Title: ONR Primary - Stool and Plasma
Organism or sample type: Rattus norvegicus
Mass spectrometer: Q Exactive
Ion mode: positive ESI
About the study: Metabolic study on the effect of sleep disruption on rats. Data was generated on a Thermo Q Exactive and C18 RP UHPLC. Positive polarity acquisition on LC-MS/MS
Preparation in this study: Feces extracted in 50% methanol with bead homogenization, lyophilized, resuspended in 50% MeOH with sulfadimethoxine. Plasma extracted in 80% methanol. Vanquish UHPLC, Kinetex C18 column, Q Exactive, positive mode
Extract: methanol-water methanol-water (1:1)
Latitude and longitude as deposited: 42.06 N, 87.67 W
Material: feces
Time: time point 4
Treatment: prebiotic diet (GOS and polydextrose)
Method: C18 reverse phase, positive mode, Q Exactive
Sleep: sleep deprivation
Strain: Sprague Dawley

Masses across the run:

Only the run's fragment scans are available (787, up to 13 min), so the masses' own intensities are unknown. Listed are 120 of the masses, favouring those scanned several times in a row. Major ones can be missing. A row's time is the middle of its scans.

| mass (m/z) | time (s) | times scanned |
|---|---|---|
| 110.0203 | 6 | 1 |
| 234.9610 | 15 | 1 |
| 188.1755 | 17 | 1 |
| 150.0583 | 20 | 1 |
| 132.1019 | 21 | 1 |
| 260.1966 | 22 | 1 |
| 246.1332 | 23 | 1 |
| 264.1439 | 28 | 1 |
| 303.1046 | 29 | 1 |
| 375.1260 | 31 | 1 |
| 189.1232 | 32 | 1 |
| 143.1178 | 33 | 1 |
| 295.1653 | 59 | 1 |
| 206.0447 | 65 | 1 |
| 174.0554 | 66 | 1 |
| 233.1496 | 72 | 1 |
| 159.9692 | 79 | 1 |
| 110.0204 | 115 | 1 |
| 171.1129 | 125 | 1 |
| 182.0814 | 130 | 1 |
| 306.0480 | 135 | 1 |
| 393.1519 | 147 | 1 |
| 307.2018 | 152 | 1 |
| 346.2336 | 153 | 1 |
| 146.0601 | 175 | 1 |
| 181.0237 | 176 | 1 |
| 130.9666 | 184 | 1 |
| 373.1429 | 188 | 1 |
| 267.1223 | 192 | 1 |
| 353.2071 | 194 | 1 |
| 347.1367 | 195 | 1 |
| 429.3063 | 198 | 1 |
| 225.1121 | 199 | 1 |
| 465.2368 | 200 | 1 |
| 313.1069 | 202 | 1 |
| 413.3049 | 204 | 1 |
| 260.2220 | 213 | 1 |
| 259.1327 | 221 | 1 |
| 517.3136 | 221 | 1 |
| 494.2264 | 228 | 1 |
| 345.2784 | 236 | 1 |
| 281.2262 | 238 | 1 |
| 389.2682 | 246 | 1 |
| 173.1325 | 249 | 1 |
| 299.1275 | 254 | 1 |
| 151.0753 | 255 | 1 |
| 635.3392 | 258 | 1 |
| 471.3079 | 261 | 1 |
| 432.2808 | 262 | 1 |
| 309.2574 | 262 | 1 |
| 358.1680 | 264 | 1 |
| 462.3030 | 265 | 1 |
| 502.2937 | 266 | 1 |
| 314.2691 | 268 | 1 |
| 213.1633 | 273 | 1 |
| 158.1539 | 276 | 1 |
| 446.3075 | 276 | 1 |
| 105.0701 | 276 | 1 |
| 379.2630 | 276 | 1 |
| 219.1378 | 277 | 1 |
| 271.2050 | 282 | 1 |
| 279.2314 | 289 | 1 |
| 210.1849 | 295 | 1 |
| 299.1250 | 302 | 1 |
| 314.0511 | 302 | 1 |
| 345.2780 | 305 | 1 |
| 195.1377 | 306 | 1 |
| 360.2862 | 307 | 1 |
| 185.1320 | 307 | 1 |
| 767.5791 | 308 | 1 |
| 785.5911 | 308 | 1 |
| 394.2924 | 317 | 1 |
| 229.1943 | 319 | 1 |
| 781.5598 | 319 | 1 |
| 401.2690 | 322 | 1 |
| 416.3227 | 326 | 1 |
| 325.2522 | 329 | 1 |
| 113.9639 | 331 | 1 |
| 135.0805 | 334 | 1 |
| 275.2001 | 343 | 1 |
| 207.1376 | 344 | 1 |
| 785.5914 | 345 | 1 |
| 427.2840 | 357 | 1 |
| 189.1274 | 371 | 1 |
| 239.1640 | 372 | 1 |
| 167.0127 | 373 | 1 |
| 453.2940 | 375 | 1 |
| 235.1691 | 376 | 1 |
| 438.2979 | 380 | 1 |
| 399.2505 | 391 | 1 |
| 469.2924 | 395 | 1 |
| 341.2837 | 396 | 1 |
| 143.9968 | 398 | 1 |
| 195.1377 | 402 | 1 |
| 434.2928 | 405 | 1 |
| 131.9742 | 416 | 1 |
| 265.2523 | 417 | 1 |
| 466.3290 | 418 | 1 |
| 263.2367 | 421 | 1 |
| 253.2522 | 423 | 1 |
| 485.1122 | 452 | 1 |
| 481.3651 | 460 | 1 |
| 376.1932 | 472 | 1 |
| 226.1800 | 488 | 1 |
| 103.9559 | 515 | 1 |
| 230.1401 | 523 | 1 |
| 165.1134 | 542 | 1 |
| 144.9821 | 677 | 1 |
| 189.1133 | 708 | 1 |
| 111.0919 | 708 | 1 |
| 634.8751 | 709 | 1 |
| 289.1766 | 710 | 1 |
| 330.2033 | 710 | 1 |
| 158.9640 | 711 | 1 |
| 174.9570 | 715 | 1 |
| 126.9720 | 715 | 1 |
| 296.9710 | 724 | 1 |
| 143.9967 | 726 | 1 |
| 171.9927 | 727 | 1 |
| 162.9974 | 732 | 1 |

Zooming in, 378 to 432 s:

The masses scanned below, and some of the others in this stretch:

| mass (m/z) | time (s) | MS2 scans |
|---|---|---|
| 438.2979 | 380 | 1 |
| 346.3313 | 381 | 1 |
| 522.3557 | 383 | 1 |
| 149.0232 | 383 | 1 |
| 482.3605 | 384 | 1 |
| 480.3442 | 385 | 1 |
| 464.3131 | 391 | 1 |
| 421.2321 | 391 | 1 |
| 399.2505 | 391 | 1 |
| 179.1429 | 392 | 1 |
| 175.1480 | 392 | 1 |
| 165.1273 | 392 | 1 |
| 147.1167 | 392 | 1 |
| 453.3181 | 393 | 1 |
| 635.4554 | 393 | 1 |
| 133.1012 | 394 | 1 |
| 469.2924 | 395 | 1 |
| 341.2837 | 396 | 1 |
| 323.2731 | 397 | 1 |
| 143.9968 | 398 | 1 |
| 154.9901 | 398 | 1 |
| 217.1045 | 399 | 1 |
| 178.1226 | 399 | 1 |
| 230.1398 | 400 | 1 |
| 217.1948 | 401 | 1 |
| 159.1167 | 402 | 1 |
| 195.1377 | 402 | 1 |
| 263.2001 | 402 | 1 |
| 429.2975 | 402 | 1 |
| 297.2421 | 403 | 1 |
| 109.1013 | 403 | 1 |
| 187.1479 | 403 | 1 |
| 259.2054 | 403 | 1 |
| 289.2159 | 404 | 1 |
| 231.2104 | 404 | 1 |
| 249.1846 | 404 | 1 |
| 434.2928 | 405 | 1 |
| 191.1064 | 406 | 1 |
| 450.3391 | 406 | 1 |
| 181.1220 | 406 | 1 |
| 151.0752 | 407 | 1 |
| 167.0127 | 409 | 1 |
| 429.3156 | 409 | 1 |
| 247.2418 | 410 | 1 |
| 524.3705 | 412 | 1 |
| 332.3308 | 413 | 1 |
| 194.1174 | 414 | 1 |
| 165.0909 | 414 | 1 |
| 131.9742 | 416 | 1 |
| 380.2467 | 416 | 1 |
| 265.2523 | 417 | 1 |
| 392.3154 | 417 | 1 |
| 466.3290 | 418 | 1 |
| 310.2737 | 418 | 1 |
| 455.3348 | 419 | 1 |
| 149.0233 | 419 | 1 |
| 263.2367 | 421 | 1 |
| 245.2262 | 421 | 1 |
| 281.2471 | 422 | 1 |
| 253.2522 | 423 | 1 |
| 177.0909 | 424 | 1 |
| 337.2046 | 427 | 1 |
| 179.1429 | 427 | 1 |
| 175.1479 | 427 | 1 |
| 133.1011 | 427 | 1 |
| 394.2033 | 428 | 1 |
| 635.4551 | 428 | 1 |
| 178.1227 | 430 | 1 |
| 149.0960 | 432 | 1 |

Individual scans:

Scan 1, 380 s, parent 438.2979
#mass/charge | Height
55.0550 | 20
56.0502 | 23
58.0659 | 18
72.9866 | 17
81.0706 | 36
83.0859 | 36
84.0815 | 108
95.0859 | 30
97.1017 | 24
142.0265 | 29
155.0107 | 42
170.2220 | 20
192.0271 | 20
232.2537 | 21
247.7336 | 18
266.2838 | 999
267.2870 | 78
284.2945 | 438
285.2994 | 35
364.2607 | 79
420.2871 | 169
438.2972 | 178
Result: LPE O-16:1, C21H44NO6P, [M+H]+ (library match). Double-bond position and branching are not determined.
Fragment ions: 81.0706 C6H9+ | 83.0859 C6H11+ | 84.0815 C5H10N+ | 95.0859 C7H11+ | 97.1017 C7H13+ | 142.0265 C2H9NO4P+ | 155.0107 C3H8O5P+ | 266.2838 C18H36N+ | 284.2945 C18H38NO+ | 364.2607 C18H39NO4P+ (loss of C3H6O2) | 420.2871 C21H43NO5P+ (loss of H2O) | 438.2972 precursor

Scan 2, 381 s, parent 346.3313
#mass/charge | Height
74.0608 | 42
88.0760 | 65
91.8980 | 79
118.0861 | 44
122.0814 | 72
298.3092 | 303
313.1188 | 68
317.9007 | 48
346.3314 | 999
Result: Ion formula C20H44NO3+; adduct and structure open. A better scan would help confirm this.

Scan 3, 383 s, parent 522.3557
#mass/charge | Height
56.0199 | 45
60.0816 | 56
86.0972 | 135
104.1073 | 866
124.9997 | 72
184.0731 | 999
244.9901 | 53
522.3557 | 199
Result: [M+H]+ of LPC 18:1, C26H52NO7P (rule-based lipid annotation). The chain is known only by its carbons and double bonds.
Fragment ions: 60.0816 C3H10N+ | 86.0972 C5H12N+ | 104.1073 C5H14NO+ | 124.9997 C2H6O4P+ | 184.0731 C5H15NO4P+ | 522.3557 precursor

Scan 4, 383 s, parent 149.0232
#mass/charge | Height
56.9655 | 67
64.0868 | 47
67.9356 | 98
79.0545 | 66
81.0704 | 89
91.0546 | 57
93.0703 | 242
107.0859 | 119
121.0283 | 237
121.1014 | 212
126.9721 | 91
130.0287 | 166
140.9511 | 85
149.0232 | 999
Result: Tentative composition C8H5O3+.

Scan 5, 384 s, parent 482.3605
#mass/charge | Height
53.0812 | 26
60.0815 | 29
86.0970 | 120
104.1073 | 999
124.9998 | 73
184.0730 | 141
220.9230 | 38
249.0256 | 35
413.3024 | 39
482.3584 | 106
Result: [M+H]+ of LPC O-16:0, C24H52NO6P; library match, given at the level the spectrum supports. The spectrum gives chain length, not branching or attachment site. Belongs to ether lysophosphatidylcholine.
Fragment ions: 60.0815 C3H10N+ | 86.0970 C5H12N+ | 104.1073 C5H14NO+ | 124.9998 C2H6O4P+ | 184.0730 C5H15NO4P+ | 482.3584 precursor

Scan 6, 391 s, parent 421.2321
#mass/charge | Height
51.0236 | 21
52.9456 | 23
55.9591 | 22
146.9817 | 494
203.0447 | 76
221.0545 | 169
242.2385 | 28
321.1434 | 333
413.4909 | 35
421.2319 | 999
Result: Ion C18H39NaO7P+, likely [M+Na]+ of C18H39O7P; structure open. Class: Organic phosphoric acids and derivatives.
Fragment ions: 51.0236 C4H3+ | 146.9817 C2H5NaO4P+ | 203.0447 C6H13NaO4P+ | 221.0545 C6H15NaO5P+ | 321.1434 C12H27NaO6P+ | 421.2319 precursor
Structure candidates for C18H39O7P [M+Na]+, most likely first: Tri(butoxyethyl)phosphate, CCCCOCCOP(=O)(OCCOCCCC)OCCOCCCC (17%) | other (83%)

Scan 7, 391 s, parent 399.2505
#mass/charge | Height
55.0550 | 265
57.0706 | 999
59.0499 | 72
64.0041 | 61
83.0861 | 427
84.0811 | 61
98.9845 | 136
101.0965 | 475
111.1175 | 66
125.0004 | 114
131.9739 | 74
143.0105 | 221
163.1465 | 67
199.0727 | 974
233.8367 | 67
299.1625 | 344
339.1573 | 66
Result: Appears at about the same time as scan 6, and the two masses fit one molecule, C18H39O7P, as [M+Na]+ there and [M+H]+ here. [M+H]+ of C18H39O7P: Tri(butoxyethyl)phosphate, CCCCOCCOP(=O)(OCCOCCCC)OCCOCCCC. Class: Organic phosphoric acids and derivatives.
Fragment ions: 55.0550 C4H7+ | 57.0706 C4H9+ from *CCCC | 59.0499 C3H7O+ | 83.0861 C6H11+ | 98.9845 H4O4P+ | 101.0965 C6H13O+ from *CCOCCCC | 111.1175 C8H15+ | 125.0004 C2H6O4P+ | 143.0105 C2H8O5P+ | 199.0727 C6H16O5P+ | 299.1625 C12H28O6P+ from *OP(=O)(OCCOCCCC)OCCOCCCC
Structure candidates for C18H39O7P [M+H]+, most likely first: Tri(butoxyethyl)phosphate, CCCCOCCOP(=O)(OCCOCCCC)OCCOCCCC (97%) | other (3%)

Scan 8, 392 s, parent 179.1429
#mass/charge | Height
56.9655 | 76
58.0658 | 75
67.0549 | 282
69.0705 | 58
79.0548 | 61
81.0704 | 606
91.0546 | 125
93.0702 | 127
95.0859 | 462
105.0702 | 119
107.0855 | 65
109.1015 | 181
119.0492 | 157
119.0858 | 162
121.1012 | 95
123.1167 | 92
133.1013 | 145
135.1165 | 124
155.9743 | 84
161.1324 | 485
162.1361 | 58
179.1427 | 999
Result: Ion formula C12H19O+; adduct and structure open.
Fragment ions: 67.0549 C5H7+ | 69.0705 C5H9+ | 79.0548 C6H7+ | 81.0704 C6H9+ (loss of C6H10O) | 91.0546 C7H7+ (loss of C5H12O) | 93.0702 C7H9+ (loss of C5H10O) | 95.0859 C7H11+ (loss of C5H8O) | 105.0702 C8H9+ (loss of C4H10O) | 107.0855 C8H11+ (loss of C4H8O) | 109.1015 C8H13+ (loss of C4H6O) | 119.0858 C9H11+ (loss of C3H8O) | 121.1012 C9H13+ (loss of C3H6O) | 123.1167 C9H15+ (loss of C3H4O) | 133.1013 C10H13+ (loss of C2H6O) | 135.1165 C10H15+ (loss of C2H4O) | 161.1324 C12H17+ (loss of H2O) | 179.1427 precursor

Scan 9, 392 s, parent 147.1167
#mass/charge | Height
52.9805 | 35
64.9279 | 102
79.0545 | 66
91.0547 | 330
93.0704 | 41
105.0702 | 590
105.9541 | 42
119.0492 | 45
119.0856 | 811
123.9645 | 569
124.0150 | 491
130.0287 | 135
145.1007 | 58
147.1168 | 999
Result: Tentative composition C11H15+.
Fragment ions: 79.0545 C6H7+ (loss of C5H8) | 91.0547 C7H7+ (loss of C4H8) | 93.0704 C7H9+ (loss of C4H6) | 105.0702 C8H9+ (loss of C3H6) | 119.0856 C9H11+ (loss of C2H4) | 147.1168 precursor

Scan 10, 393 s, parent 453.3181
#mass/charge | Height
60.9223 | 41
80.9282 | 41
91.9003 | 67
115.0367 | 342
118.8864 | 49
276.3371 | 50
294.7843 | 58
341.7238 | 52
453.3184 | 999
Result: Ion formula C24H46NaO6+; adduct and structure open. A better scan would help confirm this.

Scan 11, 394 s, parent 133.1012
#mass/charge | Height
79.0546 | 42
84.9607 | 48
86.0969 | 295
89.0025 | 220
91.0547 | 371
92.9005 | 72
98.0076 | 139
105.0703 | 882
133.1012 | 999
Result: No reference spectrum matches. Formula: undetermined. Neutral losses: C2H4 to 105.0703, C3H6 to 91.0547. By mass alone: 105.0703 C8H9+, 91.0547 C7H7+. Possible markers: 91.0547 (benzyl or tropylium).

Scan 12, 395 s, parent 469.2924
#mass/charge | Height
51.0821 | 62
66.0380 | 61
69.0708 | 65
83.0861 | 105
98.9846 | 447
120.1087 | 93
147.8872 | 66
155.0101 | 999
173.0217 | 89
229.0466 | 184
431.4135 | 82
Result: Likely the lipid LPG O-16:1 (C22H45O8P, [M+H]+).
Fragment ions: 69.0708 C5H9+ | 83.0861 C6H11+ | 98.9846 H4O4P+ | 155.0101 C3H8O5P+ | 173.0217 C3H10O6P+ | 229.0466 C6H14O7P+

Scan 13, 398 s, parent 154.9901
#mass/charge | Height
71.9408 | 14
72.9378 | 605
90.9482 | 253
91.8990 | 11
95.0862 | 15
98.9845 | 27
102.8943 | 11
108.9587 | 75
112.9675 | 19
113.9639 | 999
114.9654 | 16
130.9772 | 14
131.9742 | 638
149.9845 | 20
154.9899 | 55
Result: Likely inorganic or metal-containing ion.

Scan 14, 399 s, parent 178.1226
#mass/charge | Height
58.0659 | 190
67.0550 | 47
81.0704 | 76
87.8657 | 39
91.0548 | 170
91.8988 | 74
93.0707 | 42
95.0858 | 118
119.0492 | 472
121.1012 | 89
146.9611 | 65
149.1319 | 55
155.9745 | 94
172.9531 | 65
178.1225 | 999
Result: Ion C11H16NO+, likely [M]+ of C11H16NO; structure open.
Fragment ions: 58.0659 C3H8N+ | 67.0550 C5H7+ | 81.0704 C6H9+ (loss of C5H7NO) | 91.0548 C7H7+ (loss of C4H9NO) | 93.0707 C7H9+ (loss of C4H7NO) | 95.0858 C7H11+ (loss of C4H5NO) | 119.0492 C8H7O+ (loss of C3H9N) | 121.1012 C9H13+ (loss of C2H3NO) | 178.1225 precursor
Structure candidates for C11H16NO [M]+, most likely first: (2-formylphenyl)methyl-trimethylazanium, C[N+](C)(C)Cc1ccccc1C=O (35%) | trimethyl(phenacyl)azanium, C[N+](C)(C)CC(=O)c1ccccc1 (14%) | (3-formylphenyl)methyl-trimethylazanium, C[N+](C)(C)Cc1cccc(C=O)c1 (12%) | (4-formylphenyl)methyl-trimethylazanium, C[N+](C)(C)Cc1ccc(C=O)cc1 (10%) | other (29%)

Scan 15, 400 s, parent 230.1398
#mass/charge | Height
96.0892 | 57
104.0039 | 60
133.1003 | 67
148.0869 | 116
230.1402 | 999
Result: Tentative composition C12H16N5+. A better scan would help confirm this.

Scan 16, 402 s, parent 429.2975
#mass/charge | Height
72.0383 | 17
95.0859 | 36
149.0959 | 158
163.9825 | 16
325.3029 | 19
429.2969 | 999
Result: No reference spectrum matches. Candidate ion formulas, none certain: C25H42NaO4+, score 0.17. By mass alone: 149.0959 C10H13O+, 95.0859 C7H11+.

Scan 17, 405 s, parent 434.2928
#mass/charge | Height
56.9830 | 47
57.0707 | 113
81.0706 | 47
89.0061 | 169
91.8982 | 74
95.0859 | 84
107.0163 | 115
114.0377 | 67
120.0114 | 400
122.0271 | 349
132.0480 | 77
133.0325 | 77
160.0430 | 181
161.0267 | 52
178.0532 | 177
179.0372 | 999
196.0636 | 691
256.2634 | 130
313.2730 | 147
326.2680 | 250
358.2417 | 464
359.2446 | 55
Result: Tentatively CCCCCCCCCCCCCCCC(=O)NC(CSCC(O)CO)C(=O)O or a related isomer (C22H43NO5S, [M+H]+).
Fragment ions: 57.0707 C4H9+ | 81.0706 C6H9+ | 89.0061 C3H5OS+ | 95.0859 C7H11+ | 107.0163 C3H7O2S+ | 114.0377 C5H8NS+ | 120.0114 C3H6NO2S+ | 122.0271 C3H8NO2S+ | 132.0480 C5H10NOS+ | 133.0325 C5H9O2S+ | 160.0430 C6H10NO2S+ | 161.0267 C6H9O3S+ | 178.0532 C6H12NO3S+ | 179.0372 C6H11O4S+ | 196.0636 C6H14NO4S+ | 256.2634 C16H34NO+ | 313.2730 C19H37O3+ | 358.2417 C19H36NO3S+ (loss of C3H8O2)

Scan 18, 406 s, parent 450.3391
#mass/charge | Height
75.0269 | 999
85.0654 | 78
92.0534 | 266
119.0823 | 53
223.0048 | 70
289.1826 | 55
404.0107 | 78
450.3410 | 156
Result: Ion C27H48NO2S+, likely [M+H]+ of C27H47NO2S; structure open. Class: Steroids and steroid derivatives. A better scan would help confirm this.
Fragment ions: 75.0269 C3H7S+ | 85.0654 C5H9O+ | 92.0534 C3H10NS+ | 450.3410 precursor
Structure candidates for C27H47NO2S [M+H]+, most likely first: CSCCNC(=O)CCC(C)C1CCC2C3CCC4CC(O)CCC4(C)C3CCC12C (in silico) (17%) | other (83%)

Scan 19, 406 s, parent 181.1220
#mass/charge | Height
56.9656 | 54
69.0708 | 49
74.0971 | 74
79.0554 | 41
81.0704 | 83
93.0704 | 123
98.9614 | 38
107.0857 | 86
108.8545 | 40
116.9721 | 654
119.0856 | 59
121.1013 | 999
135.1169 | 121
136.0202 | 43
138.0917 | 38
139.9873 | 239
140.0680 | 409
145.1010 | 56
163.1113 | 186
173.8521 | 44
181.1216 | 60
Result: Ion formula C11H17O2+; adduct and structure open. A better scan would help confirm this.
Fragment ions: 69.0708 C5H9+ | 81.0704 C6H9+ | 93.0704 C7H9+ (loss of C4H8O2) | 107.0857 C8H11+ (loss of C3H6O2) | 119.0856 C9H11+ (loss of C2H6O2) | 121.1013 C9H13+ (loss of C2H4O2) | 135.1169 C10H15+ (loss of CH2O2) | 145.1010 C11H13+ (loss of 2 H2O) | 163.1113 C11H15O+ (loss of H2O) | 181.1216 precursor
Structure candidates for C11H16O2 [M+H]+, most likely first: Dihydroactinidiolide, CC1(C)CCCC2(C)OC(=O)C=C12 (6%) | O=C1CC2CCCC3CCCC32O1 (5%) | 5,6,7a-trimethyl-3,3a,4,7-tetrahydro-1-benzofuran-2-one, CC1=C(C)CC2(C)OC(=O)CC2C1 (3%) | other (86%)

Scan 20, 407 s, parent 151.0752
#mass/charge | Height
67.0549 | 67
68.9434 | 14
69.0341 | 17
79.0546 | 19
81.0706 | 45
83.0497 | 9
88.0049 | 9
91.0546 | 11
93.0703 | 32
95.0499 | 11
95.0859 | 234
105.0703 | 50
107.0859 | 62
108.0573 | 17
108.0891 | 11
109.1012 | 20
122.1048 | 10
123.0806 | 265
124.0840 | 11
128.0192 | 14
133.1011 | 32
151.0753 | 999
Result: Ion C9H11O2+, likely [M+H]+ of C9H10O2; structure open.
Fragment ions: 67.0549 C5H7+ (loss of C4H4O2) | 69.0341 C4H5O+ (loss of C5H6O) | 79.0546 C6H7+ (loss of C3H4O2) | 81.0706 C6H9+ (loss of C3H2O2) | 91.0546 C7H7+ (loss of C2H4O2) | 93.0703 C7H9+ (loss of C2H2O2) | 95.0499 C6H7O+ (loss of C3H4O) | 95.0859 C7H11+ (loss of C2O2) | 105.0703 C8H9+ (loss of CH2O2) | 107.0859 C8H11+ (loss of CO2) | 123.0806 C8H11O+ (loss of CO) | 151.0753 precursor
Structure candidates for C9H10O2 [M+H]+, most likely first: 2-Ethyl-4-(2-furanyl)-2-propenal, CCC(C=O)=Cc1ccco1 (12%) | 2-methyl-3-(3-methylfuran-2-yl)prop-2-enal, CC(C=O)=Cc1occc1C (6%) | other (82%)

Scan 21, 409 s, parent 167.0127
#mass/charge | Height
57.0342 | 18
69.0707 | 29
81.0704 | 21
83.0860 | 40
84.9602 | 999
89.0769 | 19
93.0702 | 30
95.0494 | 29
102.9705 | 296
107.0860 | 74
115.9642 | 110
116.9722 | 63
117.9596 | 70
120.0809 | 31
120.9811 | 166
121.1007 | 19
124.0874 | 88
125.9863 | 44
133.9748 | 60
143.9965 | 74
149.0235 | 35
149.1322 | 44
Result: Likely inorganic or metal-containing ion.

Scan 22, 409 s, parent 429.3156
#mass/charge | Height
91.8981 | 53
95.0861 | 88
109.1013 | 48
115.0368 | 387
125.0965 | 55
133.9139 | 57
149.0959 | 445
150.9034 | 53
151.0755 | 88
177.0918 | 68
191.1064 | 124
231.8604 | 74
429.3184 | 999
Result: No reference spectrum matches. Formula: undetermined. By mass alone: 151.0755 C9H11O2+, 149.0959 C10H13O+, 125.0965 C8H13O+, 109.1013 C8H13+, 95.0861 C7H11+.

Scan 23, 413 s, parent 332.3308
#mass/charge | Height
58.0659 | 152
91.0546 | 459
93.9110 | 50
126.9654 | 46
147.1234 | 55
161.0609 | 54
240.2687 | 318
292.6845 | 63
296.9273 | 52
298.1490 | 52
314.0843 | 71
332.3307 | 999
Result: Tentatively dodecyl-[(4-ethylphenyl)methyl]-dimethylazanium, CCCCCCCCCCCC[N+](C)(C)Cc1ccc(CC)cc1 or a related isomer (C23H42N, [M]+). Class: Benzene and substituted derivatives. A better scan would help confirm this.
Fragment ions: 58.0659 C3H8N+ | 91.0546 C7H7+ | 240.2687 C16H34N+ (loss of C7H8) | 332.3307 precursor

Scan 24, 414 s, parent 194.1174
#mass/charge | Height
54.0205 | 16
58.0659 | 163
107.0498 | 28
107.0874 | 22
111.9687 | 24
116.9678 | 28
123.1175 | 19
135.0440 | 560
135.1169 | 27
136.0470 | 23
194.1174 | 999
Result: Tentatively (4-carboxyphenyl)methyl-trimethylazanium, C[N+](C)(C)Cc1ccc(C(=O)O)cc1 (C11H16NO2, [M]+).
Fragment ions: 58.0659 C3H8N+ | 107.0498 C7H7O+ (loss of C4H9NO) | 135.0440 C8H7O2+ (loss of C3H9N) | 135.1169 C10H15+ (loss of CHNO2) | 194.1174 precursor
Structure candidates for C11H16NO2 [M]+, most likely first: (4-carboxyphenyl)methyl-trimethylazanium, C[N+](C)(C)Cc1ccc(C(=O)O)cc1 (57%) | (3-carboxyphenyl)methyl-trimethylazanium, C[N+](C)(C)Cc1cccc(C(=O)O)c1 (6%) | other (37%)

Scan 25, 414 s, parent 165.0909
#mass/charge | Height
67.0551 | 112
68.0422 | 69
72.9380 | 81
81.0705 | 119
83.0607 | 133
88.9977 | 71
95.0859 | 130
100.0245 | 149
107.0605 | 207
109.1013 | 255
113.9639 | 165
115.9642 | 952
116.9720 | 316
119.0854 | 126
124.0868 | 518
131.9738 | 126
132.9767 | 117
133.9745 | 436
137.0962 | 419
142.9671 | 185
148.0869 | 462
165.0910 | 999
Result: Tentative composition C10H13O2+.

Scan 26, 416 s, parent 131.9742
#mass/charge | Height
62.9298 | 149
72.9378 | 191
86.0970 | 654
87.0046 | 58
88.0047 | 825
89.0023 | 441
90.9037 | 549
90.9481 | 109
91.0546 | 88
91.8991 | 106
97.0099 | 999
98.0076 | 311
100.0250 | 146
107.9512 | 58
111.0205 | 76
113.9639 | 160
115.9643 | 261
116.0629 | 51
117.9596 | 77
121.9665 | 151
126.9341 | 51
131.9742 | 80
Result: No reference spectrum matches. Formula: undetermined. Neutral losses: H2O to 113.9639.

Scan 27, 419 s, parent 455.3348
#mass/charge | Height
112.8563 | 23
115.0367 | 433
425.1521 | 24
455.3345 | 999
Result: Ion C24H48NaO6+, likely [M+Na]+ of C24H48O6; structure open. A better scan would help confirm this.
Fragment ions: 115.0367 C3H8NaO3+ | 455.3345 precursor
Structure candidates for C24H48O6 [M+Na]+, most likely first: 2-hydroxypropyl 3-(2,3-dihydroxypropoxy)octadecanoate, CCCCCCCCCCCCCCCC(CC(=O)OCC(C)O)OCC(O)CO (4%) | CC(C)CCCCCCCCCCCCCCC(=O)OCC(O)COCC(O)CO (4%) | other (92%)

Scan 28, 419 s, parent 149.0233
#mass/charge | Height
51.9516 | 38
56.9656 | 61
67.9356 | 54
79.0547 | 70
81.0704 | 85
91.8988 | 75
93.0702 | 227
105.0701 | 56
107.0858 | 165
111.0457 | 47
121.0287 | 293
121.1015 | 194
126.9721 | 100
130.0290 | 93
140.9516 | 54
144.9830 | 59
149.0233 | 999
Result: Tentative composition C8H5O3+.

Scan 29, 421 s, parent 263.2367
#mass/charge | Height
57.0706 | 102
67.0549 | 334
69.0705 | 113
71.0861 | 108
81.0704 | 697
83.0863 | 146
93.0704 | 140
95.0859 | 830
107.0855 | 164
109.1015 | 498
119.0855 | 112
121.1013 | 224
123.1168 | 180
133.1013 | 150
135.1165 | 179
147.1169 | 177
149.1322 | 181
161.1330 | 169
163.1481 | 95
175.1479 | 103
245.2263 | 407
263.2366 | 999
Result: Ion formula C18H31O+; adduct and structure open. Class: Fatty Acyls.
Fragment ions: 57.0706 C4H9+ | 67.0549 C5H7+ | 69.0705 C5H9+ | 71.0861 C5H11+ | 81.0704 C6H9+ | 83.0863 C6H11+ | 93.0704 C7H9+ | 95.0859 C7H11+ | 107.0855 C8H11+ | 109.1015 C8H13+ | 119.0855 C9H11+ | 121.1013 C9H13+ | 123.1168 C9H15+ | 133.1013 C10H13+ | 135.1165 C10H15+ | 147.1169 C11H15+ | 149.1322 C11H17+ | 161.1330 C12H17+ | 163.1481 C12H19+ | 175.1479 C13H19+ (loss of C5H12O) | 245.2263 C18H29+ (loss of H2O) | 263.2366 precursor

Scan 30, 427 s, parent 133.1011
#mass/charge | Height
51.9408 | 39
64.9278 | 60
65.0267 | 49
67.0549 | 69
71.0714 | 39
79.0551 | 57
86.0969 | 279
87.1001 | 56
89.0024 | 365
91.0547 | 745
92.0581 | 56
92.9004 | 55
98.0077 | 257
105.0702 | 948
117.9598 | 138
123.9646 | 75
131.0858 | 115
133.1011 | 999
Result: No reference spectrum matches. Formula: undetermined. Neutral losses: C2H4 to 105.0702, C3H6 to 91.0547. By mass alone: 131.0858 C10H11+, 105.0702 C8H9+, 91.0547 C7H7+. Possible markers: 91.0547 (benzyl or tropylium).

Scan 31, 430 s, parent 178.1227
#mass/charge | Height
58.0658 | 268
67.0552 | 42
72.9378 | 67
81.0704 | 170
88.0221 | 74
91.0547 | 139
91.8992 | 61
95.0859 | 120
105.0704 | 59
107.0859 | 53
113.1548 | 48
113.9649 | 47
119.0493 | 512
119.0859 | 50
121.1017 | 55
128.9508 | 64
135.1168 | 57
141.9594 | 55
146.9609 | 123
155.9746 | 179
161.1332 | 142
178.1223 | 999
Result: Ion C11H16NO+, likely [M]+ of C11H16NO; structure open.
Fragment ions: 58.0658 C3H8N+ | 67.0552 C5H7+ | 81.0704 C6H9+ (loss of C5H7NO) | 91.0547 C7H7+ (loss of C4H9NO) | 95.0859 C7H11+ (loss of C4H5NO) | 105.0704 C8H9+ (loss of C3H7NO) | 107.0859 C8H11+ (loss of C3H5NO) | 119.0493 C8H7O+ (loss of C3H9N) | 119.0859 C9H11+ (loss of C2H5NO) | 121.1017 C9H13+ (loss of C2H3NO) | 135.1168 C10H15+ (loss of HNCO) | 178.1223 precursor
Structure candidates for C11H16NO [M]+, most likely first: (2-formylphenyl)methyl-trimethylazanium, C[N+](C)(C)Cc1ccccc1C=O (35%) | trimethyl(phenacyl)azanium, C[N+](C)(C)CC(=O)c1ccccc1 (14%) | (3-formylphenyl)methyl-trimethylazanium, C[N+](C)(C)Cc1cccc(C=O)c1 (12%) | (4-formylphenyl)methyl-trimethylazanium, C[N+](C)(C)Cc1ccc(C=O)cc1 (10%) | other (29%)

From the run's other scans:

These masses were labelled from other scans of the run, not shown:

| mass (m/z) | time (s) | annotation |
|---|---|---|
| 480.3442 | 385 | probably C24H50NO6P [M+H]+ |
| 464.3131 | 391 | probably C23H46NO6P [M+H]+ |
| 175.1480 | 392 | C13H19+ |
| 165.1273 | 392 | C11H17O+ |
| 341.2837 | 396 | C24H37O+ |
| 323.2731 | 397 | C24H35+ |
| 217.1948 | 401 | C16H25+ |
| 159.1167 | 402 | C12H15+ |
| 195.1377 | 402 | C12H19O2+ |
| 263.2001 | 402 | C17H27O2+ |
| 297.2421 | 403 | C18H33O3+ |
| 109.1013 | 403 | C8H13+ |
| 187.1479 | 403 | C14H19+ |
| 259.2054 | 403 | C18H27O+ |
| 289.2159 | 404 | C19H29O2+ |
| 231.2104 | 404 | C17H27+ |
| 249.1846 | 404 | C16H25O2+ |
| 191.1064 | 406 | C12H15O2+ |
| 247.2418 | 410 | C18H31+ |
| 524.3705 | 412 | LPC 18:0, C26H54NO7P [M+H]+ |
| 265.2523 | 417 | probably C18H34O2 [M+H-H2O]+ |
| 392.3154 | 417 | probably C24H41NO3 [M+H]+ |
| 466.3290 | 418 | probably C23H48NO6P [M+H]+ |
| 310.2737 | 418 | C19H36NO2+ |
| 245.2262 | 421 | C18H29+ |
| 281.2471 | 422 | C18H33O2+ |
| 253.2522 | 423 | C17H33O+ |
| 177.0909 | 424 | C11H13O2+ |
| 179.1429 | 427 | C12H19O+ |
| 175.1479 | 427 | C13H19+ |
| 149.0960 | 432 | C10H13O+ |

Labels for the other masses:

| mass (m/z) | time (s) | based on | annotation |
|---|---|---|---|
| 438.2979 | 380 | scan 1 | putatively LPE O-16:1, C21H44NO6P [M+H]+ |
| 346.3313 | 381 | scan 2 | probably C20H44NO3+ |
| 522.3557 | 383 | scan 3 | LPC 18:1, C26H52NO7P [M+H]+ |
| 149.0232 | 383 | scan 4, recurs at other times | tentatively C8H5O3+ (perhaps background, or a peak's tail) |
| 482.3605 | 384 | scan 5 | putatively LPC O-16:0, C24H52NO6P [M+H]+ |
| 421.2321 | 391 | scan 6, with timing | probably [M+Na]+ of the molecule that gives 399.2505 (Tri(butoxyethyl)phosphate), usually a lab contaminant |
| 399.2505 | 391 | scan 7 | Tri(butoxyethyl)phosphate, C18H39O7P [M+H]+, usually a lab contaminant |
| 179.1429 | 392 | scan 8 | C12H19O+ |
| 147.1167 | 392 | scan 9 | tentatively C11H15+ |
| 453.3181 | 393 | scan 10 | probably C24H46NaO6+ |
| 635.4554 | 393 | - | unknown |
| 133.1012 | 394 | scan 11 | unknown |
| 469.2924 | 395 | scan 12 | likely LPG O-16:1, C22H45O8P [M+H]+ |
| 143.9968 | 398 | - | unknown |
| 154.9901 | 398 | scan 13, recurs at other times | probably an inorganic or metal-containing ion (perhaps background, or a peak's tail) |
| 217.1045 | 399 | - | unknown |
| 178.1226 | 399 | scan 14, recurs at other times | probably C11H16NO [M]+ (perhaps background, or a peak's tail) |
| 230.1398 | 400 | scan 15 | tentatively C12H16N5+ |
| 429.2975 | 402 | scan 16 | unknown |
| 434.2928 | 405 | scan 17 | tentatively CCCCCCCCCCCCCCCC(=O)NC(CSCC(O)CO)C(=O)O or an isomer, C22H43NO5S [M+H]+ |
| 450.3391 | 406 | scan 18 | probably C27H47NO2S [M+H]+ |
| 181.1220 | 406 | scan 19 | probably C11H17O2+ |
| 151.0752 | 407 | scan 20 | probably C9H10O2 [M+H]+ |
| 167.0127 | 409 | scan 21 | probably an inorganic or metal-containing ion |
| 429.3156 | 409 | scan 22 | unknown |
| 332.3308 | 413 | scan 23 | tentatively dodecyl-[(4-ethylphenyl)methyl]-dimethylazanium or an isomer, C23H42N [M]+, usually a lab contaminant |
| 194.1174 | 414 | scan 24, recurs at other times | tentatively (4-carboxyphenyl)methyl-trimethylazanium, C11H16NO2 [M]+, usually a lab contaminant (perhaps background, or a peak's tail) |
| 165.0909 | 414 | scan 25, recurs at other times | tentatively C10H13O2+ (perhaps background, or a peak's tail) |
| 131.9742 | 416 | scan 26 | unknown |
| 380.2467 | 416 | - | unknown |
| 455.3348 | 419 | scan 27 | probably C24H48O6 [M+Na]+ |
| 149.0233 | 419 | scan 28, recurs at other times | tentatively C8H5O3+ (perhaps background, or a peak's tail) |
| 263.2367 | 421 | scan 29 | C18H31O+ |
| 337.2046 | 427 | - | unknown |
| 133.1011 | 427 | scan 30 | unknown |
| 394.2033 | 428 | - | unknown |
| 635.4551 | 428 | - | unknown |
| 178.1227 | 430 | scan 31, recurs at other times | probably C11H16NO [M]+ (perhaps background, or a peak's tail) |

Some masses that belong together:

- At 391 s, 2 masses probably come from one molecule, Tri(butoxyethyl)phosphate (C18H39O7P), usually a lab contaminant: 399.2505 [M+H]+ and 421.2321 [M+Na]+.